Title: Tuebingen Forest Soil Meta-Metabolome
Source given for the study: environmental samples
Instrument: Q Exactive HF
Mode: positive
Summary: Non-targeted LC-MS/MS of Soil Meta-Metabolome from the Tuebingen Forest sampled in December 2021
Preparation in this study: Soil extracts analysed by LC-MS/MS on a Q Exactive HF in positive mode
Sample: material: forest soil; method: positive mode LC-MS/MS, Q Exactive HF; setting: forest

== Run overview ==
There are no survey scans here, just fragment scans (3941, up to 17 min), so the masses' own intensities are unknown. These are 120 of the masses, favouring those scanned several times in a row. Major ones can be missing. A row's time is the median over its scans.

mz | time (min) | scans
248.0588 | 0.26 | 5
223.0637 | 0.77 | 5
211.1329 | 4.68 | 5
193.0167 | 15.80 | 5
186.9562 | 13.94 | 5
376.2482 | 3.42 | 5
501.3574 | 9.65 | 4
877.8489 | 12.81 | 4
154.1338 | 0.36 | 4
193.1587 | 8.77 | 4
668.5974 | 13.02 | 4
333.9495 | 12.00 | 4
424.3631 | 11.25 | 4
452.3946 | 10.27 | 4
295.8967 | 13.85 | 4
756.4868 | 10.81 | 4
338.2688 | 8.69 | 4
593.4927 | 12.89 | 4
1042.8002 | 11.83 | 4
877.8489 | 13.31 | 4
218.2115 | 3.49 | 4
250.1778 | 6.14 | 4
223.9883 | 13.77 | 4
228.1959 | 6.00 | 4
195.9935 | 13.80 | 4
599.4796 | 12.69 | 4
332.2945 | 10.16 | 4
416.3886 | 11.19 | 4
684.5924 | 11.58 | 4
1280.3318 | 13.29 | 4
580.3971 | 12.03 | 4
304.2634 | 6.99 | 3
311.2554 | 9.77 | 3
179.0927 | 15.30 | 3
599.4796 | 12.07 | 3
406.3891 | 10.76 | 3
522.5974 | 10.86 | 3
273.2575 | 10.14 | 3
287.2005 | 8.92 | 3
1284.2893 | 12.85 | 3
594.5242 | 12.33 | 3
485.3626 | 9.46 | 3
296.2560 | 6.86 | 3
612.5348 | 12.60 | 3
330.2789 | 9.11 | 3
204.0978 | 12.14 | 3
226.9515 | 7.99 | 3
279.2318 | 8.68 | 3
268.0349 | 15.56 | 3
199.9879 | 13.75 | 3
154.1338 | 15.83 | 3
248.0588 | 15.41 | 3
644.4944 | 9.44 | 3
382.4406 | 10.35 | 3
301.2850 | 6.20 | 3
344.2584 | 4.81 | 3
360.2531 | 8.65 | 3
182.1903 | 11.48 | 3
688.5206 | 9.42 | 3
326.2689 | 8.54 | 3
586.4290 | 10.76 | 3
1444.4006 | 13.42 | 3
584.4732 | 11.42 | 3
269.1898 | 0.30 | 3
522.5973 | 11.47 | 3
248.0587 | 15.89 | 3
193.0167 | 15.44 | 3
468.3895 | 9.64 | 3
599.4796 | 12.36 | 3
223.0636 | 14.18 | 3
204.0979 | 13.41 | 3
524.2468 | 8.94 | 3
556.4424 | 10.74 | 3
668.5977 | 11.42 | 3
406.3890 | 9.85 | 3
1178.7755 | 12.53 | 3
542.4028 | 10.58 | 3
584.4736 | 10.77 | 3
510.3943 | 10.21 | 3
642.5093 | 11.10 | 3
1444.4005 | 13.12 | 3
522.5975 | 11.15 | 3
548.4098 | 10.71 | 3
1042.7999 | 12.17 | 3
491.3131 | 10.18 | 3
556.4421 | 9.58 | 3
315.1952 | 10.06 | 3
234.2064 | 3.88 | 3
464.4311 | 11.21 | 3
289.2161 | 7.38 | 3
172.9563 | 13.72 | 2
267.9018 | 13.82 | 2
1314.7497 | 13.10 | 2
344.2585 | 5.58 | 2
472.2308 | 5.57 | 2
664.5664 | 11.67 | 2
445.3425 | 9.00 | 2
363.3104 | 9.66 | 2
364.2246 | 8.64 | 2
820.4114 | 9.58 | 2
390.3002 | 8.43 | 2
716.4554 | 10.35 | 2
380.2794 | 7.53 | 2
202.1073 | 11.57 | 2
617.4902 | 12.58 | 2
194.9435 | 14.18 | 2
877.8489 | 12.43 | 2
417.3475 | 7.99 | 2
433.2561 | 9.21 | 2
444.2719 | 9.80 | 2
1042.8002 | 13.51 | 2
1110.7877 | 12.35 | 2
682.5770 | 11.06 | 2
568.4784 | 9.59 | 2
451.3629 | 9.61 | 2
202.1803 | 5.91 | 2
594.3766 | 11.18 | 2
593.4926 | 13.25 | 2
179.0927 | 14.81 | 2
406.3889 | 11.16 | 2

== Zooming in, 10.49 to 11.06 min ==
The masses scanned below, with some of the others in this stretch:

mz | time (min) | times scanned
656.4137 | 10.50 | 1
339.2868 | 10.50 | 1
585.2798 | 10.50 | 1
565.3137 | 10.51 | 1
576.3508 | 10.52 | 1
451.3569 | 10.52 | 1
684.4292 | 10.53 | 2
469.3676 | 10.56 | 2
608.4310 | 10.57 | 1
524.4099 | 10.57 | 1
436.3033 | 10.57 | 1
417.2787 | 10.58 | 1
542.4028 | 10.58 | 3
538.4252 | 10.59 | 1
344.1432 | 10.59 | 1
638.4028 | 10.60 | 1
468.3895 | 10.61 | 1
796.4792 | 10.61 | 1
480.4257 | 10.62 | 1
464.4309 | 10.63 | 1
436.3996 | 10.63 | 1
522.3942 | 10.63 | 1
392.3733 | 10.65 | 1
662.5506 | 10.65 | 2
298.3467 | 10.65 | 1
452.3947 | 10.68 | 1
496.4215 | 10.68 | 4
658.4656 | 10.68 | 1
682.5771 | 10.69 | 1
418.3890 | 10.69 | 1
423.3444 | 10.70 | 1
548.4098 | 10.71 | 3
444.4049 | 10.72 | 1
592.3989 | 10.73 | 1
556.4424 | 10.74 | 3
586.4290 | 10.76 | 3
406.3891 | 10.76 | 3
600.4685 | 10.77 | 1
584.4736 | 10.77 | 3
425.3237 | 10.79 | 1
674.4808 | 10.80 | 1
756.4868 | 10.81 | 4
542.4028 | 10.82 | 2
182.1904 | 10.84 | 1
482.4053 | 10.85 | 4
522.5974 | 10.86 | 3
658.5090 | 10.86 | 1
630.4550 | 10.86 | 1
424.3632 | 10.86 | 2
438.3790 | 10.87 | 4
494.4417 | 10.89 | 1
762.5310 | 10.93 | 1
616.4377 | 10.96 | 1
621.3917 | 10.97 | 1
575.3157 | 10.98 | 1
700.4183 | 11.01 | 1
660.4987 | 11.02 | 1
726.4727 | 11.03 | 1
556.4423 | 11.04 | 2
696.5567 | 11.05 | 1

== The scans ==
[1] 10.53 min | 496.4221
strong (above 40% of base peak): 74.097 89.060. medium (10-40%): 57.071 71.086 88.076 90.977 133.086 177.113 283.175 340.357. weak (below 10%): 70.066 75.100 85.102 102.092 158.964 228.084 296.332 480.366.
Ion formula C26H58NO7+; adduct and structure open. (p = 0.96).
Fragment ions:
  283.175 = C12H27O7+
  85.102 = C6H13+
  71.086 = C5H11+
  57.071 = C4H9+

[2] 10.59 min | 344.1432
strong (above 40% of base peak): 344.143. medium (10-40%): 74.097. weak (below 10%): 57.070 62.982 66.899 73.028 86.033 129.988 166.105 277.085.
Fragments with one fitting formula: 74.097 C4H12N+. Formula candidates: C26H18N+, score 0.45; C18H22N3O2S+, score 0.31. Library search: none.

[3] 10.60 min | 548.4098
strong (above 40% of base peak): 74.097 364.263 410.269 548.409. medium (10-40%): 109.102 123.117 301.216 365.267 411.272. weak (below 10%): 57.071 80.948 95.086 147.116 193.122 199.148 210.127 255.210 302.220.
Fragments with one fitting formula: 123.117 C9H15+, 109.102 C8H13+, 95.086 C7H11+. No confident formula. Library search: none.

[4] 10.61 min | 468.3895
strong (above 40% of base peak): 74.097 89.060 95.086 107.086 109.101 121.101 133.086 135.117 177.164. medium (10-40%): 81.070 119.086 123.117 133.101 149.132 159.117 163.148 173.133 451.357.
Ion formula probably C24H54NO7+. A better scan would help confirm this. (p = 0.76).
Fragment ions:
  177.164 = C13H21+
  173.133 = C13H17+
  163.148 = C12H19+
  159.117 = C12H15+
  149.132 = C11H17+
  135.117 = C10H15+
  133.101 = C10H13+
  123.117 = C9H15+
  121.101 = C9H13+
  119.086 = C9H11+
  109.101 = C8H13+
  107.086 = C8H11+
  95.086 = C7H11+
  81.070 = C6H9+

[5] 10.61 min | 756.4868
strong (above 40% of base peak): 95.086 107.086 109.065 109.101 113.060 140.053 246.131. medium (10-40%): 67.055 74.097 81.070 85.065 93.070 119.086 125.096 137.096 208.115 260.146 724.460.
Mass differences fit CH4O to 724.460. Fragments with one fitting formula: 137.096 C9H13O+, 125.096 C8H13O+, 119.086 C9H11+, 113.060 C6H9O2+, 109.101 C8H13+, 109.065 C7H9O+, 107.086 C8H11+, 95.086 C7H11+, 93.070 C7H9+, 85.065 C5H9O+, 81.070 C6H9+. No confident formula. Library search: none.

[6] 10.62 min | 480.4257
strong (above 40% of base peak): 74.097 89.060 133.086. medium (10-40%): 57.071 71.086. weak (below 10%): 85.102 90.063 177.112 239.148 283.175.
Ion formula C26H58NO6+; adduct and structure open. (p = 0.98). Likely class: Organooxygen compounds.
Fragment ions:
  85.102 = C6H13+
  71.086 = C5H11+
  57.071 = C4H9+

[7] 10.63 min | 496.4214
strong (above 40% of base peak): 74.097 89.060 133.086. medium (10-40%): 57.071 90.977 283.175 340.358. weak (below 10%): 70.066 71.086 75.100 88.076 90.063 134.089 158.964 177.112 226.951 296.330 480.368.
Ion formula C26H58NO7+; adduct and structure open. (p = 0.96).
Fragment ions:
  283.175 = C12H27O7+
  71.086 = C5H11+
  57.071 = C4H9+

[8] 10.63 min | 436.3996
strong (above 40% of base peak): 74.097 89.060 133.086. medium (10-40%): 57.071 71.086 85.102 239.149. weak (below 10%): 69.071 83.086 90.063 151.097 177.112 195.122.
Ion formula C24H54NO5+; adduct and structure open. (p = 0.99).
Fragment ions:
  195.122 = C8H19O5+
  151.097 = C6H15O4+
  85.102 = C6H13+
  71.086 = C5H11+
  57.071 = C4H9+

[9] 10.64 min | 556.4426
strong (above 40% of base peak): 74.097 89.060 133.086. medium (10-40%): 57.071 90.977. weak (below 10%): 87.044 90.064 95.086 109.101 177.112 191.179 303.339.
Ion formula C28H62NO9+; adduct and structure open. (p = 1.00). Likely class: Organooxygen compounds.
Fragment ions:
  191.179 = C14H23+
  177.112 = C8H17O4+
  133.086 = C6H13O3+
  95.086 = C7H11+
  89.060 = C4H9O2+
  57.071 = C4H9+

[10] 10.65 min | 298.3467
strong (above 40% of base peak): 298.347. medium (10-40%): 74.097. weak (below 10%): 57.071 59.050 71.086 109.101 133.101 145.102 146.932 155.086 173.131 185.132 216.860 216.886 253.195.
Ion formula C20H44N+; adduct and structure open. (p = 1.00). Likely class: Organonitrogen compounds.
Fragment ions:
  298.347 = C20H44N+ precursor
  74.097 = C4H12N+
  71.086 = C5H11+
  57.071 = C4H9+

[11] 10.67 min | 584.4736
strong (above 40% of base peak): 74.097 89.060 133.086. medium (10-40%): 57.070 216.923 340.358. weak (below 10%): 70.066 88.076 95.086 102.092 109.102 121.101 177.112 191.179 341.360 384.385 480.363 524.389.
Ion formula C30H66NO9+; adduct and structure open. (p = 0.97). Likely class: Organooxygen compounds.
Fragment ions:
  191.179 = C14H23+
  177.112 = C8H17O4+
  133.086 = C6H13O3+
  121.101 = C9H13+
  109.102 = C8H13+
  95.086 = C7H11+
  89.060 = C4H9O2+
  57.070 = C4H9+

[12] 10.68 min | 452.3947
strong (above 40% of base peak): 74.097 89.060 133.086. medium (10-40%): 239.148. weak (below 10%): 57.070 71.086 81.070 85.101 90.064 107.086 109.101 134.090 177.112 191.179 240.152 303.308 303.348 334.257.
Ion formula C24H54NO6+; adduct and structure open. (p = 1.00). Likely class: Organooxygen compounds.
Fragment ions:
  191.179 = C14H23+
  109.101 = C8H13+
  81.070 = C6H9+
  71.086 = C5H11+
  57.070 = C4H9+

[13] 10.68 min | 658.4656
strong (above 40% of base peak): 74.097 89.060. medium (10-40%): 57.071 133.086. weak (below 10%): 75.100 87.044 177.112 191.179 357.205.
Fragments with one fitting formula: 133.086 C6H13O3+, 89.060 C4H9O2+. No confident formula. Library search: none.

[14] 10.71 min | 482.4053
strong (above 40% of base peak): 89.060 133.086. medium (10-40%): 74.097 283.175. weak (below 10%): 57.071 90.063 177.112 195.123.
Ion formula C25H56NO7+; adduct and structure open. (p = 0.95).
Fragment ions:
  283.175 = C12H27O7+
  57.071 = C4H9+

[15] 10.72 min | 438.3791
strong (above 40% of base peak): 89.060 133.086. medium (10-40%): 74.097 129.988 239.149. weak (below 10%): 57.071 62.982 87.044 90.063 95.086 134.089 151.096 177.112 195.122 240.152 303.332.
Ion formula C23H52NO6+; adduct and structure open. (p = 0.97).
Fragment ions:
  239.149 = C10H23O6+
  151.096 = C6H15O4+
  87.044 = C4H7O2+
  57.071 = C4H9+

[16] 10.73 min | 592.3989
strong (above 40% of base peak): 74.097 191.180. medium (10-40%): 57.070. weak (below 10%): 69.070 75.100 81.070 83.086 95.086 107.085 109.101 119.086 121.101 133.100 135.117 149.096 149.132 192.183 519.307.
Fragments with one fitting formula: 149.132 C11H17+, 135.117 C10H15+, 121.101 C9H13+, 109.101 C8H13+, 95.086 C7H11+, 81.070 C6H9+, 69.070 C5H9+, 57.070 C4H9+. No confident formula. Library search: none.

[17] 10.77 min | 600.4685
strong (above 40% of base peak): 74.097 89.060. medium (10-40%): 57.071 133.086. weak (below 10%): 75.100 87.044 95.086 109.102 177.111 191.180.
Ion formula C30H66NO10+; adduct and structure open. A better scan would help confirm this. (p = 0.97).
Fragment ions:
  191.180 = C14H23+
  133.086 = C6H13O3+
  109.102 = C8H13+
  95.086 = C7H11+
  89.060 = C4H9O2+
  57.071 = C4H9+

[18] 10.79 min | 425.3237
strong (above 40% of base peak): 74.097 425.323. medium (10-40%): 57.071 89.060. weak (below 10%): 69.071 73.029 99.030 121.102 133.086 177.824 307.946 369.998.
Ion formula probably C23H46NaO5+. Another ion of the same compound would help confirm this.

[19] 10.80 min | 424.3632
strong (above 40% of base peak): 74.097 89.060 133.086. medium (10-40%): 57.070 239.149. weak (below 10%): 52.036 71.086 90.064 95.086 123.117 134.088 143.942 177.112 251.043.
Ion formula C22H50NO6+; adduct and structure open. (p = 0.98).
Fragment ions:
  239.149 = C10H23O6+
  123.117 = C9H15+
  95.086 = C7H11+
  71.086 = C5H11+
  57.070 = C4H9+

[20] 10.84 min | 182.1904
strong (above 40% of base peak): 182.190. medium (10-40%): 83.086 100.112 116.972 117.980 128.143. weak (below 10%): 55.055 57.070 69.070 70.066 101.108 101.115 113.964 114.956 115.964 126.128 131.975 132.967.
Ion formula C12H24N+; adduct and structure open. (p = 1.00). Likely class: Organonitrogen compounds.
Fragment ions:
  182.190 = C12H24N+ precursor
  128.143 = C8H18N+ loss of C4H6
  126.128 = C8H16N+ loss of C4H8
  100.112 = C6H14N+ loss of C6H10
  83.086 = C6H11+ loss of C6H13N
  70.066 = C4H8N+
  69.070 = C5H9+
  57.070 = C4H9+
  55.055 = C4H7+

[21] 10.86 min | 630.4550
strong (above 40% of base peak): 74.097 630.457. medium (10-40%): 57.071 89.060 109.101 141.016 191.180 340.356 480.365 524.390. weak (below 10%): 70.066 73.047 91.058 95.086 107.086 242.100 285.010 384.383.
Fragments with one fitting formula: 109.101 C8H13+, 107.086 C8H11+, 89.060 C4H9O2+. No confident formula. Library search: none.

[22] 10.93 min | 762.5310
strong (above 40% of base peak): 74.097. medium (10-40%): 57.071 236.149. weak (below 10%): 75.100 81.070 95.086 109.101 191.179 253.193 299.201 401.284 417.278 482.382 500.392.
[M+H]+ of DGTS 37:10, C47H71NO7 (rule-based lipid annotation).
Fragment ions:
  401.284 = C29H37O+
  236.149 = C10H22NO5+
  191.179 = C14H23+
  95.086 = C7H11+
  74.097 = C4H12N+
  57.071 = C4H9+

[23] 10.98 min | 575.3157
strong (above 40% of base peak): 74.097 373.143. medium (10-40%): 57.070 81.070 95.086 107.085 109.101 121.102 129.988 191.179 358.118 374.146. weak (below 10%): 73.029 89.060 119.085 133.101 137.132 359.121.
Fragments with one fitting formula: 133.101 C10H13+, 121.102 C9H13+, 119.085 C9H11+, 109.101 C8H13+, 107.085 C8H11+, 95.086 C7H11+, 89.060 C4H9O2+, 81.070 C6H9+, 74.097 C4H12N+, 57.070 C4H9+. No confident formula. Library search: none.

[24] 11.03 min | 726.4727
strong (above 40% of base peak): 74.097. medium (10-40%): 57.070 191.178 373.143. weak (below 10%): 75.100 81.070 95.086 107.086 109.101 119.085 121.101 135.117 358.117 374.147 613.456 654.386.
Fragments with one fitting formula: 109.101 C8H13+, 95.086 C7H11+. No confident formula. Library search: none.

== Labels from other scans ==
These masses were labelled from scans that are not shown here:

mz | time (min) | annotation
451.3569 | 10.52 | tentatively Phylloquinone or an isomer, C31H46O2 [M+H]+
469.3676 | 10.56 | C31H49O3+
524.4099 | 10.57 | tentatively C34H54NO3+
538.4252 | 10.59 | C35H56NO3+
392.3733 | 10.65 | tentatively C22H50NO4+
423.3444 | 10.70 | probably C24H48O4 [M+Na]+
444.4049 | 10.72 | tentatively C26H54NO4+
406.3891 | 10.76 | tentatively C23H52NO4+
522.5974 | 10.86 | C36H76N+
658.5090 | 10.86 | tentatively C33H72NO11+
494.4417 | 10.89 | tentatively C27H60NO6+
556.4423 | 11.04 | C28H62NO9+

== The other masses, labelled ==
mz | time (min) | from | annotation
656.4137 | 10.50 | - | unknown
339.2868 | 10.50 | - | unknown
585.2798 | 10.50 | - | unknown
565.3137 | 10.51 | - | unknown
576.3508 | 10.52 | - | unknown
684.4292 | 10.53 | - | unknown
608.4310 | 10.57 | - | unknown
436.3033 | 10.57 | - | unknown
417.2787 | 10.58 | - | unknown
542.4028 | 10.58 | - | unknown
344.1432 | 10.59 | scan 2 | unknown
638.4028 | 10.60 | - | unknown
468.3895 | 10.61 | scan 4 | tentatively C24H54NO7+
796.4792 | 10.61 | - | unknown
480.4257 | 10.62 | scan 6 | C26H58NO6+
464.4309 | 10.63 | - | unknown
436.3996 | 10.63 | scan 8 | C24H54NO5+
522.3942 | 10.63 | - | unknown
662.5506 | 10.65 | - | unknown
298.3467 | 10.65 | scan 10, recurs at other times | C20H44N+ (perhaps background, or a peak's tail)
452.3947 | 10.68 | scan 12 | C24H54NO6+
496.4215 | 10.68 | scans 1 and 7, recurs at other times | C26H58NO7+ (perhaps background, or a peak's tail)
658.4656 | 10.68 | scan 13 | unknown
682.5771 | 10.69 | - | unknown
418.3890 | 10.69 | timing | probably [M+NH4]+ of the molecule that gives 423.3444 (C24H48O4)
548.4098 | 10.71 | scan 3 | unknown
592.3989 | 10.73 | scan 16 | unknown
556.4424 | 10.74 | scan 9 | C28H62NO9+
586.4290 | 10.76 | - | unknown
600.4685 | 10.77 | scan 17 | probably C30H66NO10+
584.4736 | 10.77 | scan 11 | C30H66NO9+
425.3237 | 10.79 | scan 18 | tentatively C23H46NaO5+
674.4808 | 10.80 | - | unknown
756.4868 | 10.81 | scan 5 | unknown
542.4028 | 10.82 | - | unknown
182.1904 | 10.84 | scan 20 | C12H24N+
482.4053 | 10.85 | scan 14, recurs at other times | C25H56NO7+ (perhaps background, or a peak's tail)
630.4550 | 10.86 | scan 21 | unknown
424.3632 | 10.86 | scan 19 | C22H50NO6+
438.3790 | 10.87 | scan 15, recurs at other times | C23H52NO6+ (perhaps background, or a peak's tail)
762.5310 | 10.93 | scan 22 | DGTS 37:10, C47H71NO7 [M+H]+
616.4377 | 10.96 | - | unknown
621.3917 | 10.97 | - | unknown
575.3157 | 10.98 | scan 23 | unknown
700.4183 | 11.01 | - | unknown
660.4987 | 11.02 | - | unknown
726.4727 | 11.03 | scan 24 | unknown
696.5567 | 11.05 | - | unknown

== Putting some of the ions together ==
- At 10.70 min, 2 masses probably come from one molecule, C24H48O4: 423.3444 [M+Na]+ and 418.3890 [M+NH4]+.